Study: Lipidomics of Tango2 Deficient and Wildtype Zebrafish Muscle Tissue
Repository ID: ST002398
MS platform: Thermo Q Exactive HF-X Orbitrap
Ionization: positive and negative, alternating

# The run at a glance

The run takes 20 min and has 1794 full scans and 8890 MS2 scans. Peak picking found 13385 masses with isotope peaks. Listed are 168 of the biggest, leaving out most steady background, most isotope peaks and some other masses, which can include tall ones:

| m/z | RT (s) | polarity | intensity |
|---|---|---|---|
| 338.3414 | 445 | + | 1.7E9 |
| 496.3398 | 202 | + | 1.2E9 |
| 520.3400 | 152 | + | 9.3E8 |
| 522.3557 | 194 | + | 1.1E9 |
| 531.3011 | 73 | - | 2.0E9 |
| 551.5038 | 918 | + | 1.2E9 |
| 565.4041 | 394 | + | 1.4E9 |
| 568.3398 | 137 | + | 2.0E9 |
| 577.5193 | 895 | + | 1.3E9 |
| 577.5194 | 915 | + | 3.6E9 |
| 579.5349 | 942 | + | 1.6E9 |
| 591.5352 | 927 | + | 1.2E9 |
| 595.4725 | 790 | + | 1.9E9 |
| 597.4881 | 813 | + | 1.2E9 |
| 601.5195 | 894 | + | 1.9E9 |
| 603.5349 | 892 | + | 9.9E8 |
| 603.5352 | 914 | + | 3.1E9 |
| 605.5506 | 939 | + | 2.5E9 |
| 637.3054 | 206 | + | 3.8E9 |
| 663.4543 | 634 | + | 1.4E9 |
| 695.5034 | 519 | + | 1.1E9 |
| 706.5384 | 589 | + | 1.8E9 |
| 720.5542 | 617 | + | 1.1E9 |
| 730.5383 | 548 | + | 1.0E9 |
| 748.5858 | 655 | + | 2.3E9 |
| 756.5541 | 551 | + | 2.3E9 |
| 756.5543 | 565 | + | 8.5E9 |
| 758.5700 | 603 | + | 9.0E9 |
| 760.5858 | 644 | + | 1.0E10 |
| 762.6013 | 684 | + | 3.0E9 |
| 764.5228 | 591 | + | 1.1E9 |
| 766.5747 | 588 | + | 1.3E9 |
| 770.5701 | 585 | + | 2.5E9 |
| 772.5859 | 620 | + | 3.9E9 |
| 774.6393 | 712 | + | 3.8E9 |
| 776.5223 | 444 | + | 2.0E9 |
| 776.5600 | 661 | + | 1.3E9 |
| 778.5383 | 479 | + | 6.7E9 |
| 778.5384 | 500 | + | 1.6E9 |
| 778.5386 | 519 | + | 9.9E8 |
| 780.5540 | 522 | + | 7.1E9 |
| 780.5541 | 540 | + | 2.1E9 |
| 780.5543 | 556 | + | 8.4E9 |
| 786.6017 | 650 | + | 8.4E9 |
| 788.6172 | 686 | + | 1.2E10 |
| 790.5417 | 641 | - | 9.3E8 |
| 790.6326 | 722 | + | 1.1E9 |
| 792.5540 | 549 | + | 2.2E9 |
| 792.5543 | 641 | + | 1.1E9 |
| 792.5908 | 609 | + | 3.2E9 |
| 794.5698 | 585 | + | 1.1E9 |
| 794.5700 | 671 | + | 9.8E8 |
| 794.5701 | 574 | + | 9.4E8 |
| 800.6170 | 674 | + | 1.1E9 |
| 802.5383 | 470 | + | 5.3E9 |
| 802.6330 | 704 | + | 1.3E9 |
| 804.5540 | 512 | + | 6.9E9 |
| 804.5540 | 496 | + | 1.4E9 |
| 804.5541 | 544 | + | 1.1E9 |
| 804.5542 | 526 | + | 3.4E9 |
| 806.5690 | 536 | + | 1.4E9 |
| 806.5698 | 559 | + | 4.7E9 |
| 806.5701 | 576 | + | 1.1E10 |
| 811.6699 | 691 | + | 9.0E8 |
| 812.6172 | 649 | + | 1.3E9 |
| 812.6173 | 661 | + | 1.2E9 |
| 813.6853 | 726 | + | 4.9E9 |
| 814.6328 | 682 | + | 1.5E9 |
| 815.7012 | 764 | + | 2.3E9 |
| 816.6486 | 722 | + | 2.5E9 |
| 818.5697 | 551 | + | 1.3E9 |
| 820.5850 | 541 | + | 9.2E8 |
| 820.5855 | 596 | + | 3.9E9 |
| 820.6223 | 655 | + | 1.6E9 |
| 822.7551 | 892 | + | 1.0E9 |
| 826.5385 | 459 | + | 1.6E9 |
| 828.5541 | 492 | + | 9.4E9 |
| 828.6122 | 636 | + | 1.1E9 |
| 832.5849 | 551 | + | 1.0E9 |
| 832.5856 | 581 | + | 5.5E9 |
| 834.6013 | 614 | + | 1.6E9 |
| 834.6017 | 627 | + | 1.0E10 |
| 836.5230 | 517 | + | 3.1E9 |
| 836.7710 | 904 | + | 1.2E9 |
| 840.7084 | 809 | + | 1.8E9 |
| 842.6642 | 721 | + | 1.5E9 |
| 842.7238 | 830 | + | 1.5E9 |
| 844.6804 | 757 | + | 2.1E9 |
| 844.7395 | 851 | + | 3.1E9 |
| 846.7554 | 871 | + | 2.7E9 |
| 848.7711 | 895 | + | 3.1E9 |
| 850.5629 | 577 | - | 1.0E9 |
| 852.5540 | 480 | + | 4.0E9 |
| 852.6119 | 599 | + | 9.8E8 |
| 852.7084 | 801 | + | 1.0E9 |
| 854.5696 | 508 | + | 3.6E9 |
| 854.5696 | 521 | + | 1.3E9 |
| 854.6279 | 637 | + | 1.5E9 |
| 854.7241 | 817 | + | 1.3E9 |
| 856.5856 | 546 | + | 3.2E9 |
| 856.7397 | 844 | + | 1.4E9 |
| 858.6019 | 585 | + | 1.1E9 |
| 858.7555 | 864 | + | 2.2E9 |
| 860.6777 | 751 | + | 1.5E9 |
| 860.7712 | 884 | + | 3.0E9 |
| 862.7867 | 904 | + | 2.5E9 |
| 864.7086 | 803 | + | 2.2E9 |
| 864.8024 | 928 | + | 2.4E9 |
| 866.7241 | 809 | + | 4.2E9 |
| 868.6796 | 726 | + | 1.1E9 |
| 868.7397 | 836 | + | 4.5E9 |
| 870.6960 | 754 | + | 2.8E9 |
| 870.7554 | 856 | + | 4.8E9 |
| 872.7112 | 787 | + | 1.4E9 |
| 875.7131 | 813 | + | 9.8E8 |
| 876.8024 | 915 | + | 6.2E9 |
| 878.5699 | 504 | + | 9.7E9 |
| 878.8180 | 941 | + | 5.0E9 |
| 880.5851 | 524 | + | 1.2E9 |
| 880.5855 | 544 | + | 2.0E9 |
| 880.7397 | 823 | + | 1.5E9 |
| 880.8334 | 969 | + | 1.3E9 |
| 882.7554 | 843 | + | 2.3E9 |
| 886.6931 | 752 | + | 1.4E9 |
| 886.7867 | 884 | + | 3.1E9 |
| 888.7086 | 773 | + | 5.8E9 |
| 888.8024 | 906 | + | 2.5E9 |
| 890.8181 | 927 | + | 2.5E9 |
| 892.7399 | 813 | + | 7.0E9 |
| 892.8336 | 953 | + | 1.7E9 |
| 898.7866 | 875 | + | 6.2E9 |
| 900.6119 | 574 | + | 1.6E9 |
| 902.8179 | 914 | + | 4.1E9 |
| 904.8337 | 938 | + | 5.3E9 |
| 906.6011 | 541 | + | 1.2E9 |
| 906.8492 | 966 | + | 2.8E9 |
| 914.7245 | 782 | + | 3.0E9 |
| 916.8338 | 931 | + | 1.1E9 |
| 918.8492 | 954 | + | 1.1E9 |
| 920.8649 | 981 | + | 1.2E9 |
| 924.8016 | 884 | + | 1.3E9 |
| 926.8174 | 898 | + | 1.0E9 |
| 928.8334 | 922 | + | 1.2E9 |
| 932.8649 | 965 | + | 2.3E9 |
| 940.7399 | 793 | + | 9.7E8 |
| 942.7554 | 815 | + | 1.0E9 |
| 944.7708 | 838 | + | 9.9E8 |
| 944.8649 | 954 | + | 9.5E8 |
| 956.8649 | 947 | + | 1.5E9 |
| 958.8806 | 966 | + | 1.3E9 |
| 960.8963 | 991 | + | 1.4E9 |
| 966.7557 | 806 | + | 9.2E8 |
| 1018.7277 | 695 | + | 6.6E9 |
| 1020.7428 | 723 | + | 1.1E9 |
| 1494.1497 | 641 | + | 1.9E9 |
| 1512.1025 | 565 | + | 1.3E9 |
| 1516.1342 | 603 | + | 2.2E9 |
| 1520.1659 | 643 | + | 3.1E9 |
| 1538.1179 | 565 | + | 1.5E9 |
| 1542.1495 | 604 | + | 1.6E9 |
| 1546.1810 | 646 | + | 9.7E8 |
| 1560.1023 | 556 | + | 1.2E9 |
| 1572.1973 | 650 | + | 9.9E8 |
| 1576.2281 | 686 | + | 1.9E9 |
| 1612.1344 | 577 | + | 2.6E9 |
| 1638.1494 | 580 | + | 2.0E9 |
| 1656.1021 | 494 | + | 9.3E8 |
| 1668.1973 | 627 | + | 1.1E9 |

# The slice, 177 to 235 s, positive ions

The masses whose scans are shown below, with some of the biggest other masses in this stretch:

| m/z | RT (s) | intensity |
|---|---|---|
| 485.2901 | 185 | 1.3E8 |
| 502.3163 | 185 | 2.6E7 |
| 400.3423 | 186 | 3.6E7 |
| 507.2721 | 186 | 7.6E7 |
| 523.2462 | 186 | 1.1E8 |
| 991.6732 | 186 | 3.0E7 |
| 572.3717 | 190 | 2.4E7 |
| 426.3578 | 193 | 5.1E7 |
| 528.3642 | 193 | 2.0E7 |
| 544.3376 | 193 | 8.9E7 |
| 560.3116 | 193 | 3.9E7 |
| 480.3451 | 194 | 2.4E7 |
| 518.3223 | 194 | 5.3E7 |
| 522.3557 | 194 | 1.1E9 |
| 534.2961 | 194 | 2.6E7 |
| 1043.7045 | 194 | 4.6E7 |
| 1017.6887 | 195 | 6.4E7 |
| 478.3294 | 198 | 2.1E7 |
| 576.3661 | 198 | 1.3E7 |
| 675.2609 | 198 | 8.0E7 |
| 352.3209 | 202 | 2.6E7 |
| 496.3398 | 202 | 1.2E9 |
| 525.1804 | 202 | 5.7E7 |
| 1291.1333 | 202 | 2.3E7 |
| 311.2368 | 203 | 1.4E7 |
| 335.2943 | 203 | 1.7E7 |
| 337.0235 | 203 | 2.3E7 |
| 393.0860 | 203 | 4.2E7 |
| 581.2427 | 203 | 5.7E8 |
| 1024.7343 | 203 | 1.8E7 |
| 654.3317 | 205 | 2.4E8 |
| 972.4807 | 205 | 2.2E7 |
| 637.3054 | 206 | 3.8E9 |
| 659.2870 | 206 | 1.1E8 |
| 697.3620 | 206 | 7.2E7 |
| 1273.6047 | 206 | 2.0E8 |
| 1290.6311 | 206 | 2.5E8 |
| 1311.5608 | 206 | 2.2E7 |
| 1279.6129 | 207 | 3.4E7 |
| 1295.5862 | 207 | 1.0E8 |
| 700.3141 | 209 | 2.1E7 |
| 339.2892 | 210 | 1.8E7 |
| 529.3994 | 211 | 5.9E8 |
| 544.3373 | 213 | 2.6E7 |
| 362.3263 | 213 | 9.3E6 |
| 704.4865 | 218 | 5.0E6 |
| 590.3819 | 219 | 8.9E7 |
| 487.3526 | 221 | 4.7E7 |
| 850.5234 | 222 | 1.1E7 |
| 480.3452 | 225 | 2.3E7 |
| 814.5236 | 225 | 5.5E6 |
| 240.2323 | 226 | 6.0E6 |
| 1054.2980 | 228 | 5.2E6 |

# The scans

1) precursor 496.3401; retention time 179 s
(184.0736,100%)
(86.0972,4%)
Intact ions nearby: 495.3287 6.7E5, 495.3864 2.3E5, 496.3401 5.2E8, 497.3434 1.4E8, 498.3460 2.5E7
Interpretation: Ion formula C24H51NO7P+; adduct and structure open. Confidence 0.99. Likely class: Glycerophospholipids.
Fragment ions:
- 184.0736: C5H15NO4P+
- 86.0972: C5H12N+

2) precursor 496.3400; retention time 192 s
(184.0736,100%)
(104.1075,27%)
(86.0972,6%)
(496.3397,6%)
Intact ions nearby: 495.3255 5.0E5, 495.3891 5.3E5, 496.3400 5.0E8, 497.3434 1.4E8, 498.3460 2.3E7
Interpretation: Level 3: LPC 16:0 | C24H50NO7P | [M+H]+.
Fragment ions:
- 496.3397: precursor
- 184.0736: C5H15NO4P+
- 104.1075: C5H14NO+
- 86.0972: C5H12N+

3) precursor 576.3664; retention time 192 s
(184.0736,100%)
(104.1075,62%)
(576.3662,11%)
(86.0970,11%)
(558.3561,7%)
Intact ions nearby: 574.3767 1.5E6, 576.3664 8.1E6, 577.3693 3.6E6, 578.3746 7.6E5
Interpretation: C29H55NO8P+; most likely C29H54NO8P as [M+H]+. No structure assigned. Confidence 0.87.
Fragment ions:
- 576.3662: precursor
- 558.3561: C29H53NO7P+
- 184.0736: C5H15NO4P+
- 104.1075: C5H14NO+
- 86.0970: C5H12N+
Structure candidates for C29H54NO8P [M+H]+, most likely first:
- 6% CCCCCc1cc(C)c(CCCCCCCCCCC(=O)OC(CO)COP(=O)([O-])OCC[N+](C)(C)C)o1 (in silico)
- 5% CCCCCc1cc(C)c(CCCCCCCCCCC(=O)OCC(O)COP(=O)([O-])OCC[N+](C)(C)C)o1 (in silico)
- 89% other

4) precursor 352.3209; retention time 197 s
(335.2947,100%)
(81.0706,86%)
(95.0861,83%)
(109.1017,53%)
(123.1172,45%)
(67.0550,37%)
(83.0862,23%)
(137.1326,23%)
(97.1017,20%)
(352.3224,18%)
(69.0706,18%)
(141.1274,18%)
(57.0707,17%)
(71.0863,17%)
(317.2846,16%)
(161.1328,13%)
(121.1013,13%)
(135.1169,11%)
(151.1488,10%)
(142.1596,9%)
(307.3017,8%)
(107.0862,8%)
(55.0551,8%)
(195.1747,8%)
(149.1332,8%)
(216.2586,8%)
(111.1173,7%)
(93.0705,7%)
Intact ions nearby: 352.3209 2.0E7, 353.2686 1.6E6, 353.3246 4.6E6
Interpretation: Tentatively the lipid FA 22:3 (C22H38O2, [M+NH4]+). Confidence 0.54.
Fragment ions:
- 352.3224: precursor
- 335.2947: C22H39O2+
- 317.2846: C22H37O+
- 307.3017: C21H39O+
- 195.1747: C13H23O+
- 161.1328: C12H17+
- 151.1488: C11H19+
- 149.1332: C11H17+
- 141.1274: C9H17O+
- 137.1326: C10H17+
- 135.1169: C10H15+
- 123.1172: C9H15+
- 121.1013: C9H13+
- 111.1173: C8H15+
- 109.1017: C8H13+
- 107.0862: C8H11+
- 97.1017: C7H13+
- 95.0861: C7H11+
- 93.0705: C7H9+
- 83.0862: C6H11+
- 81.0706: C6H9+
- 71.0863: C5H11+
- 69.0706: C5H9+
- 67.0550: C5H7+
- 57.0707: C4H9+
- 55.0551: C4H7+

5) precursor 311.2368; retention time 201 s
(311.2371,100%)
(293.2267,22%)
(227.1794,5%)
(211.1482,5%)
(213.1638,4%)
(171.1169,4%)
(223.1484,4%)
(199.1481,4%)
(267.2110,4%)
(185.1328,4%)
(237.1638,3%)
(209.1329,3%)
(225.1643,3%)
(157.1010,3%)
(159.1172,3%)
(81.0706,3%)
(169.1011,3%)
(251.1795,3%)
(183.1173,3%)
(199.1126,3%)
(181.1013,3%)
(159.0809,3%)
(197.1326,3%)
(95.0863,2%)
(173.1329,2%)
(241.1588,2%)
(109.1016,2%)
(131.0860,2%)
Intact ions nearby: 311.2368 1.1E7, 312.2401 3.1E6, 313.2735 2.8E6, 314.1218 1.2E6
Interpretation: Tentatively the lipid FA 22:6 (C22H32O2, [M+H-H2O]+). Confidence 0.61.
Fragment ions:
- 311.2371: precursor
- 293.2267: C22H29+
- 267.2110: C20H27+
- 251.1795: C19H23+
- 241.1588: C17H21O+
- 225.1643: C17H21+
- 223.1484: C17H19+
- 213.1638: C16H21+
- 211.1482: C16H19+
- 209.1329: C16H17+
- 199.1481: C15H19+
- 199.1126: C14H15O+
- 197.1326: C15H17+
- 185.1328: C14H17+
- 183.1173: C14H15+
- 181.1013: C14H13+
- 173.1329: C13H17+
- 171.1169: C13H15+
- 169.1011: C13H13+
- 159.1172: C12H15+
- 159.0809: C11H11O+
- 157.1010: C12H13+
- 131.0860: C10H11+
- 109.1016: C8H13+
- 95.0863: C7H11+
- 81.0706: C6H9+

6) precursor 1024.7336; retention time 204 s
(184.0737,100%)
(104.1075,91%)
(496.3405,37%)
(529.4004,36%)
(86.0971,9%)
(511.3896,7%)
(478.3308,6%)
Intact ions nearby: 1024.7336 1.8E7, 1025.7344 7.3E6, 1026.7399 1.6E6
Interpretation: Low-mass fragments fit 104.1075 C5H14NO+, 86.0971 C5H12N+.

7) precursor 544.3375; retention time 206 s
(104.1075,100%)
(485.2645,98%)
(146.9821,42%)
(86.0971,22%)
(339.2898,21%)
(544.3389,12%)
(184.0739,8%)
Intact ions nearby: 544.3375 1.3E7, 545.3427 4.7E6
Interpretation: [M+Na]+ of LPC 18:1, C26H52NO7P; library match, given at the level the spectrum supports. Double-bond position and branching are not determined.
Fragment ions:
- 544.3389: precursor
- 485.2645: C23H43NaO7P+
- 146.9821: C2H5NaO4P+
- 104.1075: C5H14NO+
- 86.0971: C5H12N+

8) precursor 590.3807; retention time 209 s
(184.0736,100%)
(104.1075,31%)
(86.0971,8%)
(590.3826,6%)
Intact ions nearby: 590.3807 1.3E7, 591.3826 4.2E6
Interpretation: C30H57NO8P+; most likely C30H56NO8P as [M+H]+. No structure assigned. Confidence 0.98. Likely class: Glycerophospholipids.
Fragment ions:
- 590.3826: precursor
- 184.0736: C5H15NO4P+
- 104.1075: C5H14NO+
- 86.0971: C5H12N+
Structure candidates for C30H56NO8P [M+H]+, most likely first:
- 13% CCCCCc1oc(CCCCCCCCCCC(=O)OCC(O)COP(=O)([O-])OCC[N+](C)(C)C)c(C)c1C (in silico)
- 7% CCCCCc1oc(CCCCCCCCCCC(=O)OC(CO)COP(=O)([O-])OCC[N+](C)(C)C)c(C)c1C (in silico)
- 80% other

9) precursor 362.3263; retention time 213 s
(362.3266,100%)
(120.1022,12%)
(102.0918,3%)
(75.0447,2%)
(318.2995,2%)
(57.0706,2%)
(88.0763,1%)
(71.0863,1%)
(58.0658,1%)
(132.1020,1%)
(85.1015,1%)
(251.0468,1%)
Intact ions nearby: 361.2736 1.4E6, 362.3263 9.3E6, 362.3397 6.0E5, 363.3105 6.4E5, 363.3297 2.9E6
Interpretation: C20H44NO4+; most likely C20H44NO4 as [M]+. No structure assigned. Confidence 0.96. Likely class: Organonitrogen compounds.
Fragment ions:
- 362.3266: precursor
- 132.1020: C6H14NO2+
- 120.1022: C5H14NO2+
- 102.0918: C5H12NO+
- 88.0763: C4H10NO+
- 85.1015: C6H13+
- 75.0447: C3H7O2+
- 71.0863: C5H11+
- 58.0658: C3H8N+
- 57.0706: C4H9+
Structure candidates for C20H44NO4 [M]+, most likely first:
- 30% CCCCCCCCCCCCOCC(O)C[N+](C)(CCO)CCO
- 70% other

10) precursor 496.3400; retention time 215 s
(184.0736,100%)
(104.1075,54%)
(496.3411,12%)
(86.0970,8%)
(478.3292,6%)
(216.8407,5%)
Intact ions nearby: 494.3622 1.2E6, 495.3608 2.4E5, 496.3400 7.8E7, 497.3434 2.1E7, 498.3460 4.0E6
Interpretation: lysophosphatidylcholine; LPC 16:0; C24H50NO7P; [M+H]+.
Fragment ions:
- 496.3411: precursor
- 184.0736: C5H15NO4P+
- 104.1075: C5H14NO+
- 86.0970: C5H12N+

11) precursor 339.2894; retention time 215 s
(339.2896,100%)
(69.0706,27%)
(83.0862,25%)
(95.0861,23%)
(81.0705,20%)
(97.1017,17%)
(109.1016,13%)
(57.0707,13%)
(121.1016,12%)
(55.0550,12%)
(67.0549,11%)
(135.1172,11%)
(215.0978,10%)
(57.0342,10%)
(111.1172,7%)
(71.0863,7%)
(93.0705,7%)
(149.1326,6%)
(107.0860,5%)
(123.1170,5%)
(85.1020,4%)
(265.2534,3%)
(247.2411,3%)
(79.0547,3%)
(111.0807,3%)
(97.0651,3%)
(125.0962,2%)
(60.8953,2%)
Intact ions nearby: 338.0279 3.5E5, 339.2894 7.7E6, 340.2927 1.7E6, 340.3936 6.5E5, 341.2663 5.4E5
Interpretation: Ion formula C21H39O3+; adduct and structure open. Confidence 1.00. Likely class: Glycerolipids.
Fragment ions:
- 339.2896: precursor
- 265.2534: C18H33O+
- 149.1326: C11H17+
- 135.1172: C10H15+
- 125.0962: C8H13O+
- 123.1170: C9H15+
- 121.1016: C9H13+
- 111.1172: C8H15+
- 111.0807: C7H11O+
- 109.1016: C8H13+
- 107.0860: C8H11+
- 97.1017: C7H13+
- 97.0651: C6H9O+
- 95.0861: C7H11+
- 93.0705: C7H9+
- 85.1020: C6H13+
- 83.0862: C6H11+
- 81.0705: C6H9+
- 79.0547: C6H7+
- 71.0863: C5H11+
- 69.0706: C5H9+
- 67.0549: C5H7+
- 57.0707: C4H9+
- 57.0342: C3H5O+
- 55.0550: C4H7+

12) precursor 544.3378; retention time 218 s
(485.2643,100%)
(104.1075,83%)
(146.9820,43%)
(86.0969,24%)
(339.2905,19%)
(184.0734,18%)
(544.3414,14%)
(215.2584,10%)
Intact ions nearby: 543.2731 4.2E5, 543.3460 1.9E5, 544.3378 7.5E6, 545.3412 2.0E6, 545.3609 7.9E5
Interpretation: LPC 18:1, C26H52NO7P, [M+Na]+ (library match). (lysophosphatidylcholine).
Fragment ions:
- 544.3414: precursor
- 485.2643: C23H43NaO7P+
- 339.2905: C21H39O3+
- 146.9820: C2H5NaO4P+
- 104.1075: C5H14NO+
- 86.0969: C5H12N+

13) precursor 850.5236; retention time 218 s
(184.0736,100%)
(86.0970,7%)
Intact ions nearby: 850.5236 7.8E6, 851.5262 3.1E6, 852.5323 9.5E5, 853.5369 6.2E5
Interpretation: Tentative composition C46H77NO11P+. Confidence 0.82.
Fragment ions:
- 184.0736: C5H15NO4P+
- 86.0970: C5H12N+

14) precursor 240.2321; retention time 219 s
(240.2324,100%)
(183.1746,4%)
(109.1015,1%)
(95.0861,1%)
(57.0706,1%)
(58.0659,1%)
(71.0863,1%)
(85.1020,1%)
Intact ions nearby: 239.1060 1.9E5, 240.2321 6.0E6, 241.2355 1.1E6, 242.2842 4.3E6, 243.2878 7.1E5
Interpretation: Ion formula C15H30NO+; adduct and structure open. Confidence 1.00.
Fragment ions:
- 240.2324: precursor
- 183.1746: C12H23O+
- 109.1015: C8H13+
- 95.0861: C7H11+
- 85.1020: C6H13+
- 71.0863: C5H11+
- 58.0659: C3H8N+
- 57.0706: C4H9+

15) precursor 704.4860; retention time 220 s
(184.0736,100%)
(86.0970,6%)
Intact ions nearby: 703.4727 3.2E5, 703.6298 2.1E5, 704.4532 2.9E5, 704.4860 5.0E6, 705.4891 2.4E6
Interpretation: Formula candidates: C37H71NO9P+ 0.86. If right, neutral C37H70NO9P, [M+H]+. If C37H71NO9P+: peaks explained: 184.0736 C5H15NO4P+, 86.0970 C5H12N+.

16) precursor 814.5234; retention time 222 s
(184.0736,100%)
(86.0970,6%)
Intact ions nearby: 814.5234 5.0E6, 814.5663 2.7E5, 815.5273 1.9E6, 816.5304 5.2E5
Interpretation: Tentative composition C43H77NO11P+. Confidence 0.68. Likely class: Glycerophospholipids.
Fragment ions:
- 184.0736: C5H15NO4P+
- 86.0970: C5H12N+

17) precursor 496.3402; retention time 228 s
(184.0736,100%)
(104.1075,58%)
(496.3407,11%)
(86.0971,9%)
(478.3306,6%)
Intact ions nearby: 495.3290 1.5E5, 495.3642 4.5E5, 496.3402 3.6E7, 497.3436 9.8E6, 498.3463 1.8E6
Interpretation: lysophosphatidylcholine; LPC 16:0; C24H50NO7P; [M+H]+.
Fragment ions:
- 496.3407: precursor
- 478.3306: C24H49NO6P+
- 184.0736: C5H15NO4P+
- 104.1075: C5H14NO+
- 86.0971: C5H12N+

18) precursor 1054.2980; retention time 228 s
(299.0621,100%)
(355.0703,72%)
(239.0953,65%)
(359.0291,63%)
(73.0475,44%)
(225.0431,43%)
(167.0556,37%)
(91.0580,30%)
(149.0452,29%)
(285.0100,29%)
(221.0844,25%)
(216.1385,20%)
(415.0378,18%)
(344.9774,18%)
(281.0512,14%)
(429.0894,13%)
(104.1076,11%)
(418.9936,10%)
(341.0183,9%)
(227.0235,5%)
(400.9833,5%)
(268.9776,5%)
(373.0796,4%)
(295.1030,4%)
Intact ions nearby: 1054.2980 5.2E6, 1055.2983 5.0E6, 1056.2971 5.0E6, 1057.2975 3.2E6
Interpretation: Low-mass fragments fit 149.0452 C5H9O5+, 104.1076 C5H14NO+.

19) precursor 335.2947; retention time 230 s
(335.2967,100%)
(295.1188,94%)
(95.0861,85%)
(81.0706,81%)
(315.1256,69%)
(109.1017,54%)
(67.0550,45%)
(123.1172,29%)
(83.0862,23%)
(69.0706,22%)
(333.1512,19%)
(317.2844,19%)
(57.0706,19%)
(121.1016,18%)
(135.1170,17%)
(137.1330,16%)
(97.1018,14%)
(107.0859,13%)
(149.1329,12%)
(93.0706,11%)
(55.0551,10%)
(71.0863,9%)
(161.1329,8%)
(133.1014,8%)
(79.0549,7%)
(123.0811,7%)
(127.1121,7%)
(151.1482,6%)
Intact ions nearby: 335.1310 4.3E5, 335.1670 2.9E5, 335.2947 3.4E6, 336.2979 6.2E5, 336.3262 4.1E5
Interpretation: This mass peaks at the same time as that of scan 4, and the two masses fit one molecule, C22H38O2, as [M+NH4]+ there and [M+H]+ here. So this ion is probably C22H39O2+.
Fragment ions:
- 335.2967: precursor
- 317.2844: C22H37O+
- 161.1329: C12H17+
- 151.1482: C11H19+
- 149.1329: C11H17+
- 137.1330: C10H17+
- 135.1170: C10H15+
- 133.1014: C10H13+
- 127.1121: C8H15O+
- 123.1172: C9H15+
- 123.0811: C8H11O+
- 121.1016: C9H13+
- 109.1017: C8H13+
- 107.0859: C8H11+
- 97.1018: C7H13+
- 95.0861: C7H11+
- 93.0706: C7H9+
- 83.0862: C6H11+
- 81.0706: C6H9+
- 79.0549: C6H7+
- 71.0863: C5H11+
- 69.0706: C5H9+
- 67.0550: C5H7+
- 57.0706: C4H9+
- 55.0551: C4H7+

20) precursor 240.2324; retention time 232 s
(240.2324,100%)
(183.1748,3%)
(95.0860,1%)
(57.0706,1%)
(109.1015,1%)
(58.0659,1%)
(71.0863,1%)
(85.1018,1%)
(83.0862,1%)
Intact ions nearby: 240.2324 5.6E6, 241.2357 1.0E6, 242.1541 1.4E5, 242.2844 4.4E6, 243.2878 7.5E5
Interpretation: Ion formula C15H30NO+; adduct and structure open. Confidence 1.00.
Fragment ions:
- 240.2324: precursor
- 183.1748: C12H23O+
- 109.1015: C8H13+
- 95.0860: C7H11+
- 85.1018: C6H13+
- 83.0862: C6H11+
- 71.0863: C5H11+
- 58.0659: C3H8N+
- 57.0706: C4H9+

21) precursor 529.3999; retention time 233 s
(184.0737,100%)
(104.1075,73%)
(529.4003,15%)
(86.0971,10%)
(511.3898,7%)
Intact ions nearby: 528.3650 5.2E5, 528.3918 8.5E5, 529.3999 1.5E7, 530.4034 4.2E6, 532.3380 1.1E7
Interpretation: Precursor ion composition C32H53N2O4+; no structure assigned.
Fragment ions:
- 529.4003: precursor
- 511.3898: C32H51N2O3+
- 104.1075: C5H14NO+
- 86.0971: C5H12N+

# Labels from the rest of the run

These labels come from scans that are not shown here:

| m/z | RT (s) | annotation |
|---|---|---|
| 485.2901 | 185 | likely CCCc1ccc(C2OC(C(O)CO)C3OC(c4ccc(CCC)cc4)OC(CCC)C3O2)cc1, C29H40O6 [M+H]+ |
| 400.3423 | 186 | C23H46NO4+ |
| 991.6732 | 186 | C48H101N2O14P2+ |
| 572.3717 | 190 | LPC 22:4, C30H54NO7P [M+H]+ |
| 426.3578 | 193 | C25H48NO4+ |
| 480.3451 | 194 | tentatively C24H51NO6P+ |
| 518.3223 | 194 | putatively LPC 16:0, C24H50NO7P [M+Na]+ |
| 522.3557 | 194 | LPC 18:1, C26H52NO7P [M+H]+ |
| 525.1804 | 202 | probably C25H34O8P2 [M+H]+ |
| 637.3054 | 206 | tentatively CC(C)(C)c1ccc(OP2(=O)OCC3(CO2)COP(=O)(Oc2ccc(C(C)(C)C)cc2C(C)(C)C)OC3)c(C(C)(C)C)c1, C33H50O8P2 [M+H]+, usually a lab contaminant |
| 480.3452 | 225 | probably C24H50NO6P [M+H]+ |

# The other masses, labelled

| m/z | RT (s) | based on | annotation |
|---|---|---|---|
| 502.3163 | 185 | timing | probably [M+NH4]+ of the molecule that gives 485.2901 (C29H40O6) |
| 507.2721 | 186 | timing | probably [M+Na]+ of the molecule that gives 485.2901 (C29H40O6) |
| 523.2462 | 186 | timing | probably [M+K]+ of the molecule that gives 485.2901 (C29H40O6) |
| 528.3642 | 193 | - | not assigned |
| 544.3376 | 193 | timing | probably [M+Na]+ of the molecule that gives 522.3557 (LPC 18:1) |
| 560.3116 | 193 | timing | probably [M+K]+ of the molecule that gives 522.3557 (LPC 18:1) |
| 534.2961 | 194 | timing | probably [M+K]+ of the molecule that gives 518.3223 (putatively LPC 16:0) |
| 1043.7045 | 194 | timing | probably [2M+H]+ of the molecule that gives 522.3557 (LPC 18:1) |
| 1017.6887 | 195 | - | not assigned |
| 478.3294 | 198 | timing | probably [M+H-H2O]+ of the molecule that gives 496.3398 (LPC 16:0) |
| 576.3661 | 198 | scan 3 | probably C29H54NO8P [M+H]+ |
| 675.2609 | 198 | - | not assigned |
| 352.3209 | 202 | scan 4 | tentatively FA 22:3, C22H38O2 [M+NH4]+ |
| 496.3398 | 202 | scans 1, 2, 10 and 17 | LPC 16:0, C24H50NO7P [M+H]+ |
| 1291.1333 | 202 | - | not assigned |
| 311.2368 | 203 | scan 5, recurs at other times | tentatively FA 22:6, C22H32O2 [M+H-H2O]+ (perhaps background, or a peak's tail) |
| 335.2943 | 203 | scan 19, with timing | probably [M+H]+ of the molecule that gives 352.3209 (tentatively FA 22:3) |
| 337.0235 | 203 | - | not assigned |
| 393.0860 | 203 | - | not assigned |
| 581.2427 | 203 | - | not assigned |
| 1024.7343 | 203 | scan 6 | not assigned |
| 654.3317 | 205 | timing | probably [M+NH4]+ of the molecule that gives 637.3054 (C33H50O8P2), usually a lab contaminant |
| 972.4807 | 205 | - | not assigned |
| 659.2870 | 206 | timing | probably [M+Na]+ of the molecule that gives 637.3054 (C33H50O8P2), usually a lab contaminant |
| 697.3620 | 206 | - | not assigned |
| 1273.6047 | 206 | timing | probably [2M+H]+ of the molecule that gives 637.3054 (C33H50O8P2), usually a lab contaminant |
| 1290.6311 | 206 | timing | probably [2M+NH4]+ of the molecule that gives 637.3054 (C33H50O8P2), usually a lab contaminant |
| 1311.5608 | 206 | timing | probably [2M+K]+ of the molecule that gives 637.3054 (C33H50O8P2), usually a lab contaminant |
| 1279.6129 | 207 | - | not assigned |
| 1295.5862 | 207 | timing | probably [2M+Na]+ of the molecule that gives 637.3054 (C33H50O8P2), usually a lab contaminant |
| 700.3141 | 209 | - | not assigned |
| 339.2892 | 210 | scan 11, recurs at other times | C21H39O3+ (perhaps background, or a peak's tail) |
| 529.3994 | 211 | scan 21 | C32H53N2O4+ |
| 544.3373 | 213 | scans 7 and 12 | putatively LPC 18:1, C26H52NO7P [M+Na]+ |
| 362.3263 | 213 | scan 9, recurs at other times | probably C20H44NO4 [M]+ (perhaps background, or a peak's tail) |
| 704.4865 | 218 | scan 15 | not assigned |
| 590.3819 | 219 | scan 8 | probably C30H56NO8P [M+H]+ |
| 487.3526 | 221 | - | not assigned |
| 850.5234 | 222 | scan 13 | tentatively C46H77NO11P+ |
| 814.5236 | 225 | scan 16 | tentatively C43H77NO11P+ |
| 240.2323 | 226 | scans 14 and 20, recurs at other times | C15H30NO+ (perhaps background, or a peak's tail) |
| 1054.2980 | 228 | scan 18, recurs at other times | not assigned (perhaps background, or a peak's tail) |

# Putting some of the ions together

- At 185 s, 4 masses probably come from one molecule, likely CCCc1ccc(C2OC(C(O)CO)C3OC(c4ccc(CCC)cc4)OC(CCC)C3O2)cc1 (C29H40O6): 485.2901 [M+H]+, 507.2721 [M+Na]+, 502.3163 [M+NH4]+ and 523.2462 [M+K]+.
- At 194 s, 4 masses probably come from one molecule, LPC 18:1 (C26H52NO7P): 522.3557 [M+H]+, 544.3376 [M+Na]+, 560.3116 [M+K]+ and 1043.7045 [2M+H]+.
- At 194 s, 2 masses probably come from one molecule, putatively LPC 16:0 (C24H50NO7P): 518.3223 [M+Na]+ and 534.2961 [M+K]+.
- At 202 s, 2 masses probably come from one molecule, LPC 16:0 (C24H50NO7P): 496.3398 [M+H]+ and 478.3294 [M+H-H2O]+.
- At 202 s, 2 masses probably come from one molecule, tentatively FA 22:3 (C22H38O2): 352.3209 [M+NH4]+ and 335.2943 [M+H]+.
- At 206 s, 7 masses probably come from one molecule, tentatively CC(C)(C)c1ccc(OP2(=O)OCC3(CO2)COP(=O)(Oc2ccc(C(C)(C)C)cc2C(C)(C)C)OC3)c(C(C)(C)C)c1 (C33H50O8P2), usually a lab contaminant: 637.3054 [M+H]+, 659.2870 [M+Na]+, 654.3317 [M+NH4]+, 1273.6047 [2M+H]+, 1295.5862 [2M+Na]+, 1290.6311 [2M+NH4]+ and 1311.5608 [2M+K]+.